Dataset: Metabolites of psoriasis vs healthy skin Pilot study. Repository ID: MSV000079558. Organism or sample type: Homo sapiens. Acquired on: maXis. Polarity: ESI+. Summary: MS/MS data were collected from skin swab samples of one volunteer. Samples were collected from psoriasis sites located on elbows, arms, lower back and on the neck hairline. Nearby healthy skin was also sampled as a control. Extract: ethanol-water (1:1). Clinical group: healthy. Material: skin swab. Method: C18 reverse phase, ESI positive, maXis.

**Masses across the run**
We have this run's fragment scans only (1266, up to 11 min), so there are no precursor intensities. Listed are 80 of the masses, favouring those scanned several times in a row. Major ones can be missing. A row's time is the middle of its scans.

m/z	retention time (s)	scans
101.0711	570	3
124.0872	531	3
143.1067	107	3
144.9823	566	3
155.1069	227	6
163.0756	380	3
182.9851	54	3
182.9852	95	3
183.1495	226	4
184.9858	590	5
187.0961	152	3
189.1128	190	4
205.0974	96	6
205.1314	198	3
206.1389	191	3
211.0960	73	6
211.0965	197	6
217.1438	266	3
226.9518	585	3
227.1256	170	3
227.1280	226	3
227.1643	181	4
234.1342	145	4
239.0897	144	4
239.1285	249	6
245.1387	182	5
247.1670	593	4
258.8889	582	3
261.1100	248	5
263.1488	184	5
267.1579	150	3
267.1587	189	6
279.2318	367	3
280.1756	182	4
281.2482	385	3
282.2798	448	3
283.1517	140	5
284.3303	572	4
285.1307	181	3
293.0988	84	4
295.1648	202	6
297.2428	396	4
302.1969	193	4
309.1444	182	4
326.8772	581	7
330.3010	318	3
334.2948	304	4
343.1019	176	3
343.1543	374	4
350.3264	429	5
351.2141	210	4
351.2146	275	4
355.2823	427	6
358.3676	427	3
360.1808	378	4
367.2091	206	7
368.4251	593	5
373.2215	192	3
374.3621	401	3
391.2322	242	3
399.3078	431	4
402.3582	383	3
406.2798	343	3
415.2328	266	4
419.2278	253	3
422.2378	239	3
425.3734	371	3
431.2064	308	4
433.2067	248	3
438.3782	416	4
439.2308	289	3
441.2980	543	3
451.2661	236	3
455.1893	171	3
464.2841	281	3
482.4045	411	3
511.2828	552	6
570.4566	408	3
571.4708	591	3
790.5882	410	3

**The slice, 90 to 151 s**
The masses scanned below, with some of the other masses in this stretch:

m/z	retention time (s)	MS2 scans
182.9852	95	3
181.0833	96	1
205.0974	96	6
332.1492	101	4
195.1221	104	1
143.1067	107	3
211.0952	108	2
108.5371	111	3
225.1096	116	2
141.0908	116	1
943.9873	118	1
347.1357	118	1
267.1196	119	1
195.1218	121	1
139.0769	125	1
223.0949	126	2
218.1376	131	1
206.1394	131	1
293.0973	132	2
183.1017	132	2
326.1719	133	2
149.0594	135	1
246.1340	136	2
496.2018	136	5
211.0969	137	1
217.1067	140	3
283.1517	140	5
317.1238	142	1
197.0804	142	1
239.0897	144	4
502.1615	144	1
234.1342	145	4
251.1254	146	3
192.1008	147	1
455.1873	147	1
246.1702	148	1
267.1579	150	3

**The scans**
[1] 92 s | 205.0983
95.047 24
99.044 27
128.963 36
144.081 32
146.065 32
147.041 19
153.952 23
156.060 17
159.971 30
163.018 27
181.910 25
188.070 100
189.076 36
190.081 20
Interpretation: The ion is C11H13N2O2+. A better scan would help confirm this. Some main peaks are unassigned, so the spectrum may be mixed.

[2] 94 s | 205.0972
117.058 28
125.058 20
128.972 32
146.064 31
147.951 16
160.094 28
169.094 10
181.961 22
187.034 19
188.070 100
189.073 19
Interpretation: C11H13N2O2+; most likely C11H12N2O2 as [M+H]+. No structure assigned.

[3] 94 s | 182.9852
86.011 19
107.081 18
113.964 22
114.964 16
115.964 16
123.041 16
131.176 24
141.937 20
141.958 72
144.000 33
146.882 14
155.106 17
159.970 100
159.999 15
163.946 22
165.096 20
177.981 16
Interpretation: Reads as inorganic or metal-containing ion. A better scan would help confirm this.

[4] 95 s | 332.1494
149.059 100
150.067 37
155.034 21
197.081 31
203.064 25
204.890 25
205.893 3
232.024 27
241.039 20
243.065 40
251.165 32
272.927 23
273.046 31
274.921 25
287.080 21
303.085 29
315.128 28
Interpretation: The ion is C18H22NO5+.

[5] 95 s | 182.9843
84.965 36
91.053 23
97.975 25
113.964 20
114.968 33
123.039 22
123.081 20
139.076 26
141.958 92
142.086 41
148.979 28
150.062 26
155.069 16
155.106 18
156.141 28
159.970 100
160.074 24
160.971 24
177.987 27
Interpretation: Reads as inorganic or metal-containing ion. A better scan would help confirm this.

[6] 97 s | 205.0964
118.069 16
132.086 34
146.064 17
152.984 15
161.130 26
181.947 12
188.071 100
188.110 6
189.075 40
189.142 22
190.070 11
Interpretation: The ion is C11H13N2O2+. A better scan would help confirm this. Some main peaks are unassigned, so the spectrum may be mixed.

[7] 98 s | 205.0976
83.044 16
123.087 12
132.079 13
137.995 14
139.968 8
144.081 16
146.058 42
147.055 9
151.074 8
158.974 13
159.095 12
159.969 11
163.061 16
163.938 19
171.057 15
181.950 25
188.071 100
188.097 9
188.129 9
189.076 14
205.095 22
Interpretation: C11H13N2O2+; most likely C11H12N2O2 as [M+H]+. No structure assigned.

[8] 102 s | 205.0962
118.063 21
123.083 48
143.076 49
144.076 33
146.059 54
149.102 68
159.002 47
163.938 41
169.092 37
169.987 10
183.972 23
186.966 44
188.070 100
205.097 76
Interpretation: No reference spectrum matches. No formula scored well. Neutral losses: NH3 to 188.070.

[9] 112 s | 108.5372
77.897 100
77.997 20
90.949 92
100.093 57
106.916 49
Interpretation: Reads as inorganic or metal-containing ion.

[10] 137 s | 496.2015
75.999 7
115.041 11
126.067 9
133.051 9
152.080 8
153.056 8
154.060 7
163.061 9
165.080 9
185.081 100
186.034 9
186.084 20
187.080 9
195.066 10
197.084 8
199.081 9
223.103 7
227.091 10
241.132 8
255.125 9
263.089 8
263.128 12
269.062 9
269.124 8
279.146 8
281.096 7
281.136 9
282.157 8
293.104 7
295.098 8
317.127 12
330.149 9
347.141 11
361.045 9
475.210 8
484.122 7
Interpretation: Tentatively COc1cc(OC2OC(COC3OCC(O)C(O)C3O)C(O)C(O)C2O)cc(OC)c1OC or a related isomer (C20H30O13, [M+NH4]+).
Fragment ions: m/z 317.127 C17H19NO5+•; m/z 263.128 C15H19O4+; m/z 227.091 C11H15O5+; m/z 199.081 C6H15O7+; m/z 195.066 C10H11O4+; m/z 185.081 C9H13O4+; m/z 153.056 C8H9O3+

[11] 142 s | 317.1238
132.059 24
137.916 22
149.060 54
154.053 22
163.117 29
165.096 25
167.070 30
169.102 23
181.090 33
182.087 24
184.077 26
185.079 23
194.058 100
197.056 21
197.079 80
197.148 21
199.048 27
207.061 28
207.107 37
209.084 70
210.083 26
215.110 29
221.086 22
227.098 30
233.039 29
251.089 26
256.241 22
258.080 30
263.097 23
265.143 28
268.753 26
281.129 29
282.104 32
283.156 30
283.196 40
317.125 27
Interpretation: Tentative composition C14H21O8+. A better scan would help confirm this. Some main peaks are unassigned, so the spectrum may be mixed.

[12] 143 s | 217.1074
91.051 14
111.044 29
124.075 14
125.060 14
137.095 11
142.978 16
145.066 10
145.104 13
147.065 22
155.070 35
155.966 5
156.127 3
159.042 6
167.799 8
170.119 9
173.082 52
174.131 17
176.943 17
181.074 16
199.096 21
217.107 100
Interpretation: The ion is C10H17O5+. A better scan would help confirm this.

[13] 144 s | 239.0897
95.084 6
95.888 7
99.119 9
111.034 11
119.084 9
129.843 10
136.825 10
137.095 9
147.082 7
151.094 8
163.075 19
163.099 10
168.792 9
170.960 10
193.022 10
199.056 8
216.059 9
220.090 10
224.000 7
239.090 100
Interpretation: The ion is C10H16NaO5+. Another ion of the same compound would help confirm this.

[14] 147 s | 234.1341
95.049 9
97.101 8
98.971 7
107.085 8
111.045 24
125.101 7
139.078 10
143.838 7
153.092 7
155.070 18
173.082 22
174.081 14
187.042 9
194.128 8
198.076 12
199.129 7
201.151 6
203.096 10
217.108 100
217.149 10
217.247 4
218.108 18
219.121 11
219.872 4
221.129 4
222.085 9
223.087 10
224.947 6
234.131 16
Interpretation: The ion is C10H20NO5+.
Fragment ions: m/z 234.131 precursor; m/z 217.108 C10H17O5+ loss of NH3; m/z 155.070 C8H11O3+; m/z 111.045 C6H7O2+; m/z 107.085 C8H11+; m/z 97.101 C7H13+ loss of C3H7NO5; m/z 95.049 C6H7O+

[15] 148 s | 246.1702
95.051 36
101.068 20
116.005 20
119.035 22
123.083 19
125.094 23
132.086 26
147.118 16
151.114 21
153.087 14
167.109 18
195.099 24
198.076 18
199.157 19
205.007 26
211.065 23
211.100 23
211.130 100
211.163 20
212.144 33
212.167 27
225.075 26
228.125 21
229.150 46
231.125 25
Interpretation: Tentative composition C12H24NO4+. Some main peaks are unassigned, so the spectrum may be mixed.

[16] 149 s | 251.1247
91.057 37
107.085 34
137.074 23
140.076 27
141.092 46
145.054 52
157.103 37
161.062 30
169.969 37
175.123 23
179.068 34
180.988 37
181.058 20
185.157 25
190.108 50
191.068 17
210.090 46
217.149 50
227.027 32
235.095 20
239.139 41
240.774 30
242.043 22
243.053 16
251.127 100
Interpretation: Tentative composition C12H20NaO4+. Another ion of the same compound would help confirm this. Some main peaks are unassigned, so the spectrum may be mixed.

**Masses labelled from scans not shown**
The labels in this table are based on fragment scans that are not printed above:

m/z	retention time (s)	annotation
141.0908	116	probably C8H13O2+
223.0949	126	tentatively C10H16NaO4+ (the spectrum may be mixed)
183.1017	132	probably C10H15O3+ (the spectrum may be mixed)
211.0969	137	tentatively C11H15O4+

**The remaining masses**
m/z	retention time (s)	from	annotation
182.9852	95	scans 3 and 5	probably an inorganic or metal-containing ion
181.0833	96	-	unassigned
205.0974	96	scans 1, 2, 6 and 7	probably C11H12N2O2 [M+H]+
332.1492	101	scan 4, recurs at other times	probably C18H22NO5+ (perhaps background, or a peak's tail)
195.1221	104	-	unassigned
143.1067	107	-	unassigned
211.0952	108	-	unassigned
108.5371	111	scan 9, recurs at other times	probably an inorganic or metal-containing ion (perhaps background, or a peak's tail)
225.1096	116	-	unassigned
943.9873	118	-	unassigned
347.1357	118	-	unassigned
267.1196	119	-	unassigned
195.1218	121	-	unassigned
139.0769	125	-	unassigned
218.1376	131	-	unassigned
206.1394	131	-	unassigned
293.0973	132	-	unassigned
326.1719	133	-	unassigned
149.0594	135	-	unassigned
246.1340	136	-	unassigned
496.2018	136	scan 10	tentatively COc1cc(OC2OC(COC3OCC(O)C(O)C3O)C(O)C(O)C2O)cc(OC)c1OC or an isomer, C20H30O13 [M+NH4]+
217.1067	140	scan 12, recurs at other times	probably C10H17O5+ (perhaps background, or a peak's tail)
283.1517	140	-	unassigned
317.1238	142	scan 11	tentatively C14H21O8+ (the spectrum may be mixed)
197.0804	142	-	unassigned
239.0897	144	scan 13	probably C10H16NaO5+
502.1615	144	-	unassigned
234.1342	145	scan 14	C10H20NO5+
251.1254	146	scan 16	tentatively C12H20NaO4+ (the spectrum may be mixed)
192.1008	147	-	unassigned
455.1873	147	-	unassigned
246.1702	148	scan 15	tentatively C12H24NO4+ (the spectrum may be mixed)
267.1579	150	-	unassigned